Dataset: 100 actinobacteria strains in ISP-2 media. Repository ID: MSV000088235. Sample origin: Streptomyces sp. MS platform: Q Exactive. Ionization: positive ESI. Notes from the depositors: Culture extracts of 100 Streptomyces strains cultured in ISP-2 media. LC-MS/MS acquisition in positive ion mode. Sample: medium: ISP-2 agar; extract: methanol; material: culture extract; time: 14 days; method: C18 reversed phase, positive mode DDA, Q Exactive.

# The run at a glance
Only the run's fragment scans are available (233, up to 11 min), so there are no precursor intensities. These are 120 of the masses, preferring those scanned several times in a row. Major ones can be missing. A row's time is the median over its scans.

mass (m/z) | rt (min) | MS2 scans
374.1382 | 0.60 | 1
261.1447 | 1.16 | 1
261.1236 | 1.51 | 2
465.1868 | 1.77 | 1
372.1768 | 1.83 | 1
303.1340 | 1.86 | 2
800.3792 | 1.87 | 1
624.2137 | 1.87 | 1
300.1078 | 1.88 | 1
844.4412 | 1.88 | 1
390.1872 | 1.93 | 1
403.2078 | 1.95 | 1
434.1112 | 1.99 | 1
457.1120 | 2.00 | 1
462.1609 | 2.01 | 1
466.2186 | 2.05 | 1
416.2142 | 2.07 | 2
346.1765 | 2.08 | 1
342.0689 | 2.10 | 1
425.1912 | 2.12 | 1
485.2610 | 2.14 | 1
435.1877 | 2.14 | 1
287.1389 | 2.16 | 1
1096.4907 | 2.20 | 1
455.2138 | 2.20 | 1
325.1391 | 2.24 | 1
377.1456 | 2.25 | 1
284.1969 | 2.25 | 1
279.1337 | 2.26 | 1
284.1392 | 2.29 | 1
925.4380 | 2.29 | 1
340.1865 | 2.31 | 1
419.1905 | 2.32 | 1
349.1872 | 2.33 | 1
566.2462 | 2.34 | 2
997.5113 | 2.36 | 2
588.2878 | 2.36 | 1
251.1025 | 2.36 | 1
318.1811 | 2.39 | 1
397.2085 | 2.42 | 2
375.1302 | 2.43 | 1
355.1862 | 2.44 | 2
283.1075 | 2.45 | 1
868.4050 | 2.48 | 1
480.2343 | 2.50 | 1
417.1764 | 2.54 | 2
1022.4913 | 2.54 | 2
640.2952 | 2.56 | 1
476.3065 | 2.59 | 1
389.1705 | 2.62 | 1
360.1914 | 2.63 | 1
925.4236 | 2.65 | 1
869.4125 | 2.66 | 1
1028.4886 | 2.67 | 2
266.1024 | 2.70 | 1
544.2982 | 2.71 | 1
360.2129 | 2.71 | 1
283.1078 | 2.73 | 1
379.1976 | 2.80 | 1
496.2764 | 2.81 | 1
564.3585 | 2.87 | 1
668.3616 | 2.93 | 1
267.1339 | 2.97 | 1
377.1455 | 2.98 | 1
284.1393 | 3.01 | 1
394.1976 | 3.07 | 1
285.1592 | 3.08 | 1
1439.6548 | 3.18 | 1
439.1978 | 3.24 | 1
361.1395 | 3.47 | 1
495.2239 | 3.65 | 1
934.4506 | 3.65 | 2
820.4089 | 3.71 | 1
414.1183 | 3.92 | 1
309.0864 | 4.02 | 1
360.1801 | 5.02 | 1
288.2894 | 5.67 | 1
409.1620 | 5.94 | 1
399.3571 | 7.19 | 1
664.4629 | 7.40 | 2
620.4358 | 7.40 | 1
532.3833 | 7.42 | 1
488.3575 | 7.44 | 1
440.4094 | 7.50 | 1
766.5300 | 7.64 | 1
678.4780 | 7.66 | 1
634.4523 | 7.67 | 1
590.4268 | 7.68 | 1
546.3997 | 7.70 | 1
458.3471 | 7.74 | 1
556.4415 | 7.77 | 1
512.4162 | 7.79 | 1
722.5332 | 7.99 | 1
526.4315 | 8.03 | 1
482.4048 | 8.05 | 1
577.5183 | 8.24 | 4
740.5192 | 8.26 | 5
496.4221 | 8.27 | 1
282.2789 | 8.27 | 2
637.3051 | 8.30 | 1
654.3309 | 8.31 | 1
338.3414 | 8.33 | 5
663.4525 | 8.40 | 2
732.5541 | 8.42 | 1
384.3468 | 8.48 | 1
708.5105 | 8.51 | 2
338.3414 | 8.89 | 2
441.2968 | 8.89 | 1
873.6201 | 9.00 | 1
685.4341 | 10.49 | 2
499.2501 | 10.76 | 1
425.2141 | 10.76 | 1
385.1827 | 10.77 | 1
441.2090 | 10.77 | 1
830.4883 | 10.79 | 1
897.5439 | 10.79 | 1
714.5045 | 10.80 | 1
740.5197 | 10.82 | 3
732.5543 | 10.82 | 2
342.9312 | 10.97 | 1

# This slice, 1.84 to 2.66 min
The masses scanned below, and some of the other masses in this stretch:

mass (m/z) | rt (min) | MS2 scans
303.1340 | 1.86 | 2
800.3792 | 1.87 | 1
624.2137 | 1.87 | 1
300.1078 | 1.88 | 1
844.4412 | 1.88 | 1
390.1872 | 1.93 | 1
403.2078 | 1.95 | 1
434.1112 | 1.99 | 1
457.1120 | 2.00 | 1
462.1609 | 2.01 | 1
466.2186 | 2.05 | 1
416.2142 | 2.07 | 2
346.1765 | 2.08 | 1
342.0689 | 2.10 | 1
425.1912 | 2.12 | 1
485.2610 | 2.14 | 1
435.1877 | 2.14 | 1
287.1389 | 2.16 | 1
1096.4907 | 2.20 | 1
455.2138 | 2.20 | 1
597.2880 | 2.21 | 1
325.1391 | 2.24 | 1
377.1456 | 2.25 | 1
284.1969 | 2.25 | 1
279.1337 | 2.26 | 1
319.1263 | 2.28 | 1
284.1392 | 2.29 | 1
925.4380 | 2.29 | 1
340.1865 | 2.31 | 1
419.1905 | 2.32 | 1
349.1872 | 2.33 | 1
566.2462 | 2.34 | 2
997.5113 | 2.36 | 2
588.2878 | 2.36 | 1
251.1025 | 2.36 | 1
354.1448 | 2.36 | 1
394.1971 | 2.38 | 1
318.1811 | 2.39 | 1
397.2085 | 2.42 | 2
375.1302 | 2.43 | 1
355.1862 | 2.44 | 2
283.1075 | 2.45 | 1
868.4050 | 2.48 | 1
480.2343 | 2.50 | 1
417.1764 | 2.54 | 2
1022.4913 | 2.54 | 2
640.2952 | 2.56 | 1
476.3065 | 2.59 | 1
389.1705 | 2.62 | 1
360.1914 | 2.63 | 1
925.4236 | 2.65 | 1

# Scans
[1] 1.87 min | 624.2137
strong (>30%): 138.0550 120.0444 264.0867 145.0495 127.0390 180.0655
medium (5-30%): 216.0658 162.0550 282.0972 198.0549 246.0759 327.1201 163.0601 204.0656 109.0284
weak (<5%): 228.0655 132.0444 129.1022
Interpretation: Composition C25H38NO17+; not identified further. Likely class: Benzene and substituted derivatives.
Peak assignments:
- 109.0284 C6H5O2+
- 120.0444 C7H6NO+
- 127.0390 C6H7O3+
- 132.0444 C8H6NO+
- 138.0550 C7H8NO2+
- 145.0495 C6H9O4+
- 162.0550 C9H8NO2+
- 180.0655 C9H10NO3+
- 198.0549 C12H8NO2+
- 204.0656 C11H10NO3+
- 216.0658 C12H10NO3+
- 228.0655 C13H10NO3+
- 246.0759 C13H12NO4+
- 264.0867 C13H14NO5+
- 282.0972 C13H16NO6+

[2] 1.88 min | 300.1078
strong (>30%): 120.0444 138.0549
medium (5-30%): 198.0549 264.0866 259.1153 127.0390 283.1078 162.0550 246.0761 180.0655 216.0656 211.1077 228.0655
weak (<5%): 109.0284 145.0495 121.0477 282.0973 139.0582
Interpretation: Ion C13H18NO7+, likely [M+H]+ of C13H17NO7; structure open.
Ranked candidates for C13H17NO7 [M+H]+:
- O=C(O)c1ccccc1NC1OC(CO)C(O)C(O)C1O: 0.11
- anthraniloyl-O-glucose, Nc1ccccc1C(=O)OC1OC(CO)C(O)C(O)C1O: 0.06
- something else: 0.83
Peak assignments:
- 109.0284 C6H5O2+ (C7H13NO5 lost)
- 120.0444 C7H6NO+ (C6H12O6 lost)
- 127.0390 C6H7O3+ (C7H11NO4 lost)
- 138.0549 C7H8NO2+ (C6H10O5 lost)
- 145.0495 C6H9O4+ (C7H9NO3 lost)
- 162.0550 C9H8NO2+ (C4H10O5 lost)
- 180.0655 C9H10NO3+ (C4H8O4 lost)
- 198.0549 C12H8NO2+
- 216.0656 C12H10NO3+
- 228.0655 C13H10NO3+
- 246.0761 C13H12NO4+ (3 H2O lost)
- 264.0866 C13H14NO5+ (2 H2O lost)

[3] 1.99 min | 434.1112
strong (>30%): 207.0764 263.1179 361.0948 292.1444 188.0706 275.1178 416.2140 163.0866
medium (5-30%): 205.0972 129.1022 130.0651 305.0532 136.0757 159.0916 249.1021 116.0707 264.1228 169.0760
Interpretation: Ion C19H21N3O7P+, likely [M+H]+ of C19H20N3O7P; structure open.
Ranked candidates for C19H20N3O7P [M+H]+:
- Cc1ncc(COP(=O)(O)O)c(C2NC(C(=O)O)Cc3c2[nH]c2ccccc32)c1O: 0.32
- Cc1ncc(COP(=O)(O)O)c(C=NC(Cc2c[nH]c3ccccc23)C(=O)O)c1O: 0.15
- something else: 0.53
Peak assignments:
- 116.0707 C5H10NO2+
- 129.1022 C6H13N2O+
- 130.0651 C9H8N+
- 136.0757 C8H10NO+
- 159.0916 C10H11N2+
- 163.0866 C9H11N2O+
- 169.0760 C11H9N2+
- 188.0706 C11H10NO2+
- 205.0972 C11H13N2O2+
- 207.0764 C10H11N2O3+
- 249.1021 C16H13N2O+ (C3H8NO6P lost)
- 263.1179 C17H15N2O+ (C2H6NO6P lost)
- 275.1178 C18H15N2O+ (CH6NO6P lost)
- 292.1444 C18H18N3O+ (CH3O6P lost)
- 305.0532 C10H14N2O7P+ (C9H7N lost)
- 361.0948 C17H18N2O5P+ (C2H3NO2 lost)

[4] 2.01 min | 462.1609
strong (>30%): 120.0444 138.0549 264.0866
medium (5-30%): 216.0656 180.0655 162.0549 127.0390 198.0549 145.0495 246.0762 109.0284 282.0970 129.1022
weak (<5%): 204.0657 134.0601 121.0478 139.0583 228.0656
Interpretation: Composition C19H28NO12+; not identified further.
Peak assignments:
- 109.0284 C6H5O2+
- 120.0444 C7H6NO+
- 127.0390 C6H7O3+
- 134.0601 C8H8NO+
- 138.0549 C7H8NO2+
- 145.0495 C6H9O4+
- 162.0549 C9H8NO2+
- 180.0655 C9H10NO3+
- 198.0549 C12H8NO2+
- 204.0657 C11H10NO3+
- 216.0656 C12H10NO3+
- 246.0762 C13H12NO4+
- 264.0866 C13H14NO5+ (C6H14O7 lost)
- 282.0970 C13H16NO6+ (C6H12O6 lost)

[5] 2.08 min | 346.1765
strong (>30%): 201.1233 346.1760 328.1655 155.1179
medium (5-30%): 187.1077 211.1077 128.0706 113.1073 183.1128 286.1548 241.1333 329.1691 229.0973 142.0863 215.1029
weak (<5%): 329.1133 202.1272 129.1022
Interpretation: Ion C18H24N3O4+, likely [M+H]+ of C18H23N3O4; structure open.
Peak assignments:
- 113.1073 C6H13N2+
- 128.0706 C6H10NO2+
- 129.1022 C6H13N2O+
- 142.0863 C7H12NO2+
- 155.1179 C8H15N2O+ (C10H9NO3 lost)
- 183.1128 C9H15N2O2+ (C9H9NO2 lost)
- 187.1077 C8H15N2O3+ (C10H9NO lost)
- 201.1233 C9H17N2O3+ (C9H7NO lost)
- 211.1077 C10H15N2O3+ (C8H9NO lost)
- 215.1029 C9H15N2O4+ (C9H9N lost)
- 229.0973 C13H13N2O2+ (C5H11NO2 lost)
- 241.1333 C15H17N2O+ (C3H7NO3 lost)
- 286.1548 C16H20N3O2+ (C2H4O2 lost)
- 328.1655 C18H22N3O3+ (H2O lost)
- 346.1760 precursor

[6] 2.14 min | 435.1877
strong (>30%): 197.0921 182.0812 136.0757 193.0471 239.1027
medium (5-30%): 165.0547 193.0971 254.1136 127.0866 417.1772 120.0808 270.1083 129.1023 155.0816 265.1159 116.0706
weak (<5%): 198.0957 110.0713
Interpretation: Ion C20H27N4O7+, likely [M+H]+ of C20H26N4O7; structure open.
Peak assignments:
- 110.0713 C5H8N3+
- 116.0706 C5H10NO2+
- 120.0808 C8H10N+
- 127.0866 C6H11N2O+
- 129.1023 C6H13N2O+
- 136.0757 C8H10NO+
- 155.0816 C7H11N2O2+
- 165.0547 C9H9O3+
- 182.0812 C9H12NO3+
- 193.0471 C8H7N3O3+•
- 193.0971 C10H13N2O2+
- 197.0921 C9H13N2O3+
- 239.1027 C11H15N2O4+ (C9H12N2O3 lost)
- 254.1136 C11H16N3O4+ (C9H11NO3 lost)
- 270.1083 C11H16N3O5+ (C9H11NO2 lost)
- 417.1772 C20H25N4O6+ (H2O lost)

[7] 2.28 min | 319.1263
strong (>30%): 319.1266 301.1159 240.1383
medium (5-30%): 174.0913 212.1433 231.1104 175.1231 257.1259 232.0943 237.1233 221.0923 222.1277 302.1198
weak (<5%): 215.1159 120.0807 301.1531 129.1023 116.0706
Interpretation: Ion C14H20N2NaO5+, likely [M+Na]+ of C14H20N2O5; structure open.
Ranked candidates for C14H20N2O5 [M+Na]+:
- CC(=O)NC(CCCCn1c(C=O)ccc1CO)C(=O)O (in silico): 0.09
- CC=CC1CC(C(=O)O)N2C(=O)CC(O)C(NC(C)=O)C12: 0.04
- something else: 0.87
Peak assignments:
- 116.0706 C5H10NO2+
- 120.0807 C8H10N+ (C6H10NNaO5 lost)
- 129.1023 C6H13N2O+ (C8H7NaO4 lost)
- 174.0913 C11H12NO+ (C3H8NNaO4 lost)
- 175.1231 C11H15N2+ (C3H5NaO5 lost)
- 215.1159 C11H16N2NaO+ (C3H4O4 lost)
- 221.0923 C11H13N2O3+ (C3H7NaO2 lost)
- 231.1104 C11H16N2NaO2+ (C3H4O3 lost)
- 232.0943 C11H15NNaO3+ (C3H5NO2 lost)
- 237.1233 C12H17N2O3+ (C2H3NaO2 lost)
- 257.1259 C13H18N2NaO2+ (CH2O3 lost)
- 301.1159 C14H18N2NaO4+ (H2O lost)
- 319.1266 precursor

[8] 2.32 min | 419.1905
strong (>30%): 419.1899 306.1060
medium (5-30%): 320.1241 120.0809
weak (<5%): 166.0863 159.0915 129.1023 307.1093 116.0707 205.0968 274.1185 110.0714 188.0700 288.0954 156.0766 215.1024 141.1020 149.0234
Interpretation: Ion C18H28N4NaO6+, likely [M+Na]+ of C18H28N4O6; structure open.
Peak assignments:
- 110.0714 C5H8N3+
- 116.0707 C5H10NO2+
- 120.0809 C8H10N+
- 129.1023 C6H13N2O+
- 159.0915 C10H11N2+
- 166.0863 C9H12NO2+
- 188.0700 C11H10NO2+
- 205.0968 C11H13N2O2+
- 274.1185 C14H16N3O3+
- 306.1060 C12H17N3NaO5+ (C6H11NO lost)
- 320.1241 C15H18N3O5+
- 419.1899 precursor

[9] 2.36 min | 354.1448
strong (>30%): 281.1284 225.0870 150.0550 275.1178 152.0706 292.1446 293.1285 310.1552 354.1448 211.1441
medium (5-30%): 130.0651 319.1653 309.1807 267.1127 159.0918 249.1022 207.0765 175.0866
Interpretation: Tentatively Cc1ncc(CO)c(C2NC(C(=O)O)Cc3c2[nH]c2ccccc32)c1O or a related isomer (C19H19N3O4, [M+H]+).
Ranked candidates for C19H19N3O4 [M+H]+:
- Cc1ncc(CO)c(C2NC(C(=O)O)Cc3c2[nH]c2ccccc32)c1O: 0.40
- Cc1ncc(CO)c(C=NC(Cc2c[nH]c3ccccc23)C(=O)O)c1O: 0.05
- O=C(O)C1=CC(=CC=NC(Cc2c[nH]c3ccccc23)C(=O)O)CCN1: 0.04
- something else: 0.51
Peak assignments:
- 130.0651 C9H8N+
- 150.0550 C8H8NO2+
- 152.0706 C8H10NO2+
- 159.0918 C10H11N2+ (C9H9NO4 lost)
- 175.0866 C10H11N2O+ (C9H9NO3 lost)
- 207.0765 C10H11N2O3+ (C9H9NO lost)
- 225.0870 C10H13N2O4+ (C9H7N lost)
- 249.1022 C16H13N2O+ (C3H7NO3 lost)
- 267.1127 C16H15N2O2+ (C3H5NO2 lost)
- 275.1178 C18H15N2O+ (CH5NO3 lost)
- 281.1284 C17H17N2O2+ (C2H3NO2 lost)
- 292.1446 C18H18N3O+ (CH2O3 lost)
- 293.1285 C18H17N2O2+ (CH3NO2 lost)
- 310.1552 C18H20N3O2+ (CO2 lost)
- 354.1448 precursor

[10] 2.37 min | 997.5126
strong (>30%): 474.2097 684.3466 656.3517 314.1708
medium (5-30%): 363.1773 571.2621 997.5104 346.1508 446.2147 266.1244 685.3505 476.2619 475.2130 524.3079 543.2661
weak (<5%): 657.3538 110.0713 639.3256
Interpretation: Ion C46H69N12O13+, likely [M+H]+ of C46H68N12O13; structure open.
Ranked candidates for C46H68N12O13 [M+H]+:
- CC(C)CC(NC(=O)C1CCCN1C(=O)C(CCC(N)=O)NC(=O)C(Cc1cnc[nH]1)NC(=O)C1CCCN1C(=O)C1CCC(=O)N1)C(=O)N1CCCC1C(=O)N1CCCC1C(=O)NC(C(=O)O)C(C)O (in silico): 0.08
- CCC(C)C(NC(=O)C1CCCN1C(=O)C(CCC(N)=O)NC(=O)C(Cc1cnc[nH]1)NC(=O)C1CCCN1C(=O)C1CCC(=O)N1)C(=O)N1CCCC1C(=O)N1CCCC1C(=O)NC(C(=O)O)C(C)O (in silico): 0.03
- something else: 0.89
Peak assignments:
- 110.0713 C5H8N3+
- 997.5104 precursor

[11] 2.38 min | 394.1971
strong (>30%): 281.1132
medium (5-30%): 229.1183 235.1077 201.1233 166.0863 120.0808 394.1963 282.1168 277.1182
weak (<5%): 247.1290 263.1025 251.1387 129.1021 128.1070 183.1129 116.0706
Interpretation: Tentatively Leu-Asp-Phe, CC(C)CC(N)C(=O)NC(CC(=O)O)C(=O)NC(Cc1ccccc1)C(=O)O or a related isomer (C19H27N3O6, [M+H]+).
Peak assignments:
- 120.0808 C8H10N+
- 166.0863 C9H12NO2+
- 201.1233 C9H17N2O3+ (C10H11NO3 lost)
- 229.1183 C10H17N2O4+ (C9H11NO2 lost)
- 235.1077 C12H15N2O3+ (C7H13NO3 lost)
- 277.1182 C14H17N2O4+ (C5H11NO2 lost)
- 281.1132 C13H17N2O5+ (C6H11NO lost)
- 394.1963 precursor

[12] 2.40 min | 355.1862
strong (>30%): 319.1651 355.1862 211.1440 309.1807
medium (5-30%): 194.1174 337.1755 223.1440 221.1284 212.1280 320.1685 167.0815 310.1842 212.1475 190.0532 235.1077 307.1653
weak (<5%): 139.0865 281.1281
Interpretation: Tentatively CC(C)CC1C(=O)N2CCCC2C2(O)OC(C(=O)O)(C(C)C)C(=O)N12 or a related isomer (C17H26N2O6, [M+H]+).
Ranked candidates for C17H26N2O6 [M+H]+:
- CC(C)CC1C(=O)N2CCCC2C2(O)OC(C(=O)O)(C(C)C)C(=O)N12: 0.27
- something else: 0.73
Peak assignments:
- 139.0865 C7H11N2O+
- 167.0815 C8H11N2O2+ (C9H16O4 lost)
- 194.1174 C11H16NO2+ (C6H11NO4 lost)
- 211.1440 C11H19N2O2+ (C6H8O4 lost)
- 212.1280 C11H18NO3+ (C6H9NO3 lost)
- 221.1284 C12H17N2O2+ (C5H10O4 lost)
- 223.1440 C12H19N2O2+ (C5H8O4 lost)
- 235.1077 C12H15N2O3+ (C5H12O3 lost)
- 307.1653 C16H23N2O4+ (CH4O2 lost)
- 309.1807 C16H25N2O4+ (CH2O2 lost)
- 319.1651 C17H23N2O4+ (2 H2O lost)
- 337.1755 C17H25N2O5+ (H2O lost)
- 355.1862 precursor

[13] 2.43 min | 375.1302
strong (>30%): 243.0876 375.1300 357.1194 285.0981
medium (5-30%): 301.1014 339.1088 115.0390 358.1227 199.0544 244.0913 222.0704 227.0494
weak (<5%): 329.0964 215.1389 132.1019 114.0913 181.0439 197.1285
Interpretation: Ion C17H19N4O6+, likely [M+H]+ of C17H18N4O6; structure open. Likely class: Pteridines and derivatives.
Ranked candidates for C17H18N4O6 [M+H]+:
- Vitamin B2 aldehyde, Cc1cc2nc3c(=O)[nH]c(=O)nc-3n(CC(O)C(O)C(O)C=O)c2cc1C: 0.20
- Cc1cc2nc3c(=O)[nH]c(=O)nc-3n(CC3OC(O)C(O)C3O)c2cc1C: 0.06
- something else: 0.74
Peak assignments:
- 115.0390 C5H7O3+
- 243.0876 C12H11N4O2+ (C5H8O4 lost)
- 285.0981 C14H13N4O3+ (C3H6O3 lost)
- 339.1088 C17H15N4O4+ (2 H2O lost)
- 357.1194 C17H17N4O5+ (H2O lost)
- 375.1300 precursor

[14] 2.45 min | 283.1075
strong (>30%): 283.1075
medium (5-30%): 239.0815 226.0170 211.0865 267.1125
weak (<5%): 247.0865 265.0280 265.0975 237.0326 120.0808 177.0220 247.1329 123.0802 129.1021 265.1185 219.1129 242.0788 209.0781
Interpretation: Ion C16H15N2O3+, likely [M+H]+ of C16H14N2O3; structure open.

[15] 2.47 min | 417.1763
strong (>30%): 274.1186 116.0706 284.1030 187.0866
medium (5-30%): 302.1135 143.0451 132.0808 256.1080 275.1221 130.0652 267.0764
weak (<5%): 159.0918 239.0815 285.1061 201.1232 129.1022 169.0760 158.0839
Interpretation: Likely NC(CC(=O)O)C(=O)NC(Cc1c[nH]c2ccccc12)C(=O)N1CCCC1C(=O)O or a close isomer (C20H24N4O6, [M+H]+).
Peak assignments:
- 116.0706 C5H10NO2+
- 130.0652 C9H8N+
- 132.0808 C9H10N+
- 143.0451 C5H7N2O3+
- 159.0918 C10H11N2+
- 187.0866 C11H11N2O+
- 256.1080 C14H14N3O2+ (C6H11NO4 lost)
- 267.0764 C15H11N2O3+ (C5H14N2O3 lost)
- 274.1186 C14H16N3O3+ (C6H9NO3 lost)
- 284.1030 C15H14N3O3+ (C5H11NO3 lost)
- 302.1135 C15H16N3O4+ (C5H9NO2 lost)

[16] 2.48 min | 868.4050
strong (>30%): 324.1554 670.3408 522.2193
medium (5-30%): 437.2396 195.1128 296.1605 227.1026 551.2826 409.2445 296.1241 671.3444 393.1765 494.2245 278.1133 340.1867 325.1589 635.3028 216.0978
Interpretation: Best ion formula, uncertain: C37H58N9O15+. This scan alone may not settle the call.
Peak assignments:
- 195.1128 C10H15N2O2+
- 216.0978 C8H14N3O4+
- 227.1026 C10H15N2O4+
- 278.1133 C13H16N3O4+

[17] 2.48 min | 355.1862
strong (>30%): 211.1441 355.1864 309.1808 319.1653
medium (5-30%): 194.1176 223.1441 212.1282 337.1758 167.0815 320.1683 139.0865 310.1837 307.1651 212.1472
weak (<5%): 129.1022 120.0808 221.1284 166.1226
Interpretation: Tentatively CC(C)CC1C(=O)N2CCCC2C2(O)OC(C(=O)O)(C(C)C)C(=O)N12 or a related isomer (C17H26N2O6, [M+H]+).
Ranked candidates for C17H26N2O6 [M+H]+:
- CC(C)CC1C(=O)N2CCCC2C2(O)OC(C(=O)O)(C(C)C)C(=O)N12: 0.27
- something else: 0.73
Peak assignments:
- 120.0808 C8H10N+
- 129.1022 C6H13N2O+
- 139.0865 C7H11N2O+
- 167.0815 C8H11N2O2+ (C9H16O4 lost)
- 194.1176 C11H16NO2+ (C6H11NO4 lost)
- 211.1441 C11H19N2O2+ (C6H8O4 lost)
- 212.1282 C11H18NO3+ (C6H9NO3 lost)
- 221.1284 C12H17N2O2+ (C5H10O4 lost)
- 223.1441 C12H19N2O2+ (C5H8O4 lost)
- 307.1651 C16H23N2O4+ (CH4O2 lost)
- 309.1808 C16H25N2O4+ (CH2O2 lost)
- 319.1653 C17H23N2O4+ (2 H2O lost)
- 337.1758 C17H25N2O5+ (H2O lost)
- 355.1864 precursor

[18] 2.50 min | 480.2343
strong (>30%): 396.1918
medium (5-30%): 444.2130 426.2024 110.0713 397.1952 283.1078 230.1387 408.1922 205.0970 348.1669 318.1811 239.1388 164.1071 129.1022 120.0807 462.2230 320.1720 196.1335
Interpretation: Neutral losses: 2 H2O to 444.2130, 3 H2O to 426.2024, C6H10O5 to 318.1811. Tentative formulas, best first: C23H34N3O8+, score 0.59. The first would be C23H33N3O8 as [M+H]+. If C23H34N3O8+: fragments: 462.2230 C23H32N3O7+, 444.2130 C23H30N3O6+, 426.2024 C23H28N3O5+, 408.1922 C23H26N3O4+, 396.1918 C22H26N3O4+, 348.1669 C15H26NO8+, 320.1720 C14H26NO7+, 318.1811 C17H24N3O3+, 239.1388 C12H19N2O3+, 230.1387 C11H20NO4+, 205.0970 C11H13N2O2+, 196.1335 C11H18NO2+, 164.1071 C10H14NO+, 129.1022 C6H13N2O+, 120.0807 C8H10N+, 110.0713 C5H8N3+. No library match.

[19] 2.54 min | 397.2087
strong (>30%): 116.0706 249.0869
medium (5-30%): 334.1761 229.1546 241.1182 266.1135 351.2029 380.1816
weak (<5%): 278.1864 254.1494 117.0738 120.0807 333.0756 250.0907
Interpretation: Ion C18H29N4O6+, likely [M+H]+ of C18H28N4O6; structure open.
Peak assignments:
- 116.0706 C5H10NO2+
- 229.1546 C11H21N2O3+ (C7H8N2O3 lost)
- 241.1182 C11H17N2O4+ (C7H12N2O2 lost)
- 249.0869 C12H13N2O4+ (C6H16N2O2 lost)
- 266.1135 C12H16N3O4+ (C6H13NO2 lost)
- 334.1761 C17H24N3O4+ (CH5NO2 lost)
- 351.2029 C17H27N4O4+ (CH2O2 lost)
- 380.1816 C18H26N3O6+ (NH3 lost)

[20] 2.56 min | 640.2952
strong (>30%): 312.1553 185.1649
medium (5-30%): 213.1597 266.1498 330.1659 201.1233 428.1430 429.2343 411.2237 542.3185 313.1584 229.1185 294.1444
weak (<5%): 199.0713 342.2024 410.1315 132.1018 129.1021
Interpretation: Ion C25H47N5O12P+, likely [M+H]+ of C25H46N5O12P; structure open.
Peak assignments:
- 185.1649 C10H21N2O+
- 199.0713 C8H11N2O4+
- 201.1233 C9H17N2O3+
- 213.1597 C11H21N2O2+
- 229.1185 C10H17N2O4+
- 266.1498 C13H20N3O3+
- 294.1444 C14H20N3O4+
- 428.1430 C14H27N3O10P+
- 542.3185 C25H44N5O8+ (H3PO4 lost)

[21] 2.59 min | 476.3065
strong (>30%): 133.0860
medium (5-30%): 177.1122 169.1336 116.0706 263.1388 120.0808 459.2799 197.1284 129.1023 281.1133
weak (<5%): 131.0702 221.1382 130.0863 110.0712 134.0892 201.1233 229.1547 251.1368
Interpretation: Likely decaethylene glycol, OCCOCCOCCOCCOCCOCCOCCOCCOCCOCCO or a close isomer (C20H42O11, [M+NH4]+).
Ranked candidates for C20H42O11 [M+NH4]+:
- decaethylene glycol, OCCOCCOCCOCCOCCOCCOCCOCCOCCOCCO: 0.37
- something else: 0.63
Peak assignments:
- 131.0702 C6H11O3+
- 133.0860 C6H13O3+
- 177.1122 C8H17O4+
- 221.1382 C10H21O5+
- 459.2799 C20H43O11+ (NH3 lost)

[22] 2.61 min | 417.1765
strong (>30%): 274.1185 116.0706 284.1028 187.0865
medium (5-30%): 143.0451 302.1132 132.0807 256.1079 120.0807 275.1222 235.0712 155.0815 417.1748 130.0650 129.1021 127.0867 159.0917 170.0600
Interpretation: Likely NC(CC(=O)O)C(=O)NC(Cc1c[nH]c2ccccc12)C(=O)N1CCCC1C(=O)O or a close isomer (C20H24N4O6, [M+H]+).
Peak assignments:
- 116.0706 C5H10NO2+
- 120.0807 C8H10N+
- 127.0867 C6H11N2O+
- 129.1021 C6H13N2O+
- 130.0650 C9H8N+
- 132.0807 C9H10N+
- 143.0451 C5H7N2O3+
- 155.0815 C7H11N2O2+
- 159.0917 C10H11N2+
- 170.0600 C11H8NO+
- 187.0865 C11H11N2O+
- 235.0712 C11H11N2O4+ (C9H14N2O2 lost)
- 256.1079 C14H14N3O2+ (C6H11NO4 lost)
- 274.1185 C14H16N3O3+ (C6H9NO3 lost)
- 284.1028 C15H14N3O3+ (C5H11NO3 lost)
- 302.1132 C15H16N3O4+ (C5H9NO2 lost)
- 417.1748 precursor

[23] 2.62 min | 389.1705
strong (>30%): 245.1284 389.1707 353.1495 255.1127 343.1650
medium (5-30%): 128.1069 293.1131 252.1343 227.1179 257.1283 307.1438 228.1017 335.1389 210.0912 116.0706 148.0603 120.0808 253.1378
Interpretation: Composition C20H25N2O6+; not identified further.
Peak assignments:
- 116.0706 C5H10NO2+
- 120.0808 C8H10N+
- 128.1069 C7H14NO+
- 148.0603 C5H10NO4+
- 210.0912 C14H12NO+ (C6H13NO5 lost)
- 227.1179 C14H15N2O+ (C6H10O5 lost)
- 228.1017 C14H14NO2+ (C6H11NO4 lost)
- 245.1284 C14H17N2O2+ (C6H8O4 lost)
- 252.1343 C14H20O4+•
- 255.1127 C15H15N2O2+ (C5H10O4 lost)
- 257.1283 C15H17N2O2+ (C5H8O4 lost)
- 293.1131 C14H17N2O5+ (C6H8O lost)
- 307.1438 C19H19N2O2+
- 335.1389 C20H19N2O3+ (3 H2O lost)
- 343.1650 C19H23N2O4+ (CH2O2 lost)
- 353.1495 C20H21N2O4+ (2 H2O lost)
- 389.1707 precursor

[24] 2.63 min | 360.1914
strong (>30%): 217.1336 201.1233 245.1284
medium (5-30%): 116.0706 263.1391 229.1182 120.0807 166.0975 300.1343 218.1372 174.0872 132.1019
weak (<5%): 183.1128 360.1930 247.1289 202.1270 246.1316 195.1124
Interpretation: Tentatively Pro-Phe-Pro, O=C(NC(Cc1ccccc1)C(=O)N1CCCC1C(=O)O)C1CCCN1 or a related isomer (C19H25N3O4, [M+H]+).
Peak assignments:
- 116.0706 C5H10NO2+
- 120.0807 C8H10N+
- 132.1019 C6H14NO2+
- 166.0975 C8H12N3O+ (C11H14O3 lost)
- 174.0872 C6H12N3O3+ (C13H14O lost)
- 183.1128 C9H15N2O2+ (C10H11NO2 lost)
- 201.1233 C9H17N2O3+ (C10H9NO lost)
- 217.1336 C13H17N2O+ (C6H9NO3 lost)
- 229.1182 C10H17N2O4+ (C9H9N lost)
- 245.1284 C14H17N2O2+ (C5H9NO2 lost)
- 263.1391 C14H19N2O3+ (C5H7NO lost)
- 300.1343 C16H18N3O3+ (C3H8O lost)
- 360.1930 precursor

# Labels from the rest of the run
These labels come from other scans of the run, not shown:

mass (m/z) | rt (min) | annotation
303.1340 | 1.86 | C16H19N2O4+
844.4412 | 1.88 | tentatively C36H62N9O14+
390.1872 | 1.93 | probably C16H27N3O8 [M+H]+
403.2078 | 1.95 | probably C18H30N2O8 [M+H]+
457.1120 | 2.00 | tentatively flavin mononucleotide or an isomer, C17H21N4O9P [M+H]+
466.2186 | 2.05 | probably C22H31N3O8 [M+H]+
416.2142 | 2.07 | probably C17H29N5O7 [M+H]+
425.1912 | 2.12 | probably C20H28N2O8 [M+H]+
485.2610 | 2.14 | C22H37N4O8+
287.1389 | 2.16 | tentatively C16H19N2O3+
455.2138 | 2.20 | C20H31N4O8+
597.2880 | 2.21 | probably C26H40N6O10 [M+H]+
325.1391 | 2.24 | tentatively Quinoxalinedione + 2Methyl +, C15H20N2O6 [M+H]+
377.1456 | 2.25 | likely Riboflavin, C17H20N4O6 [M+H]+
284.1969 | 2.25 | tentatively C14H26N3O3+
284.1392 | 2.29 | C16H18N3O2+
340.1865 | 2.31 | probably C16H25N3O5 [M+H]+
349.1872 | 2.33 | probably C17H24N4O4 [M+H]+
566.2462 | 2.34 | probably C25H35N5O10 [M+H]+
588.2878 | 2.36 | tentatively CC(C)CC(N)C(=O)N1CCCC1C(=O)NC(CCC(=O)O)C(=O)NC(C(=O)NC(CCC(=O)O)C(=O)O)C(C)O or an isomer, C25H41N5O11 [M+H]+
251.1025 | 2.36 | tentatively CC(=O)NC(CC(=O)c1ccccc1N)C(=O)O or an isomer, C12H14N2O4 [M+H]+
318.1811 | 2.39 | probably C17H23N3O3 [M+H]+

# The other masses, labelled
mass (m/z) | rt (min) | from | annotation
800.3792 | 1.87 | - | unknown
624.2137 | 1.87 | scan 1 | C25H38NO17+
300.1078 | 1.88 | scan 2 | probably C13H17NO7 [M+H]+
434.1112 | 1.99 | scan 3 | probably C19H20N3O7P [M+H]+
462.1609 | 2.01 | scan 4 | C19H28NO12+
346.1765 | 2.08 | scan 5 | probably C18H23N3O4 [M+H]+
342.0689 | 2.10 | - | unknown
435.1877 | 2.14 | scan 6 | probably C20H26N4O7 [M+H]+
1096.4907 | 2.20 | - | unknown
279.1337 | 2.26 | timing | probably [M+H-H2O]+ of the molecule that gives 319.1263 (C14H20N2O5)
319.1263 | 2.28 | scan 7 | probably C14H20N2O5 [M+Na]+
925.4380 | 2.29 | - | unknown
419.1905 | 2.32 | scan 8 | probably C18H28N4O6 [M+Na]+
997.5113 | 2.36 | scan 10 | probably C46H68N12O13 [M+H]+
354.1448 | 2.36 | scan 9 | tentatively Cc1ncc(CO)c(C2NC(C(=O)O)Cc3c2[nH]c2ccccc32)c1O or an isomer, C19H19N3O4 [M+H]+
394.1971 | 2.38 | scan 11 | tentatively Leu-Asp-Phe or an isomer, C19H27N3O6 [M+H]+
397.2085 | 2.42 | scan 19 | probably C18H28N4O6 [M+H]+
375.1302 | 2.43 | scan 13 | probably C17H18N4O6 [M+H]+
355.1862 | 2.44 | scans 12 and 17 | tentatively CC(C)CC1C(=O)N2CCCC2C2(O)OC(C(=O)O)(C(C)C)C(=O)N12 or an isomer, C17H26N2O6 [M+H]+
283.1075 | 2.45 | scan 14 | probably C16H14N2O3 [M+H]+
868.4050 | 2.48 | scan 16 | tentatively C37H58N9O15+
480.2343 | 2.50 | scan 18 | unknown
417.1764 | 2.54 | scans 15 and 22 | likely NC(CC(=O)O)C(=O)NC(Cc1c[nH]c2ccccc12)C(=O)N1CCCC1C(=O)O or an isomer, C20H24N4O6 [M+H]+
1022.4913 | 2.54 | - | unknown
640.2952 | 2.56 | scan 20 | probably C25H46N5O12P [M+H]+
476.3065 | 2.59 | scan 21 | likely decaethylene glycol or an isomer, C20H42O11 [M+NH4]+, usually a lab contaminant
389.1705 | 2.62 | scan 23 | C20H25N2O6+
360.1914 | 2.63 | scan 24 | tentatively Pro-Phe-Pro or an isomer, C19H25N3O4 [M+H]+
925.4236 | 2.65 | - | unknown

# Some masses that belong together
- At 2.28 min, 2 masses probably come from one molecule, C14H20N2O5: 319.1263 [M+Na]+ and 279.1337 [M+H-H2O]+.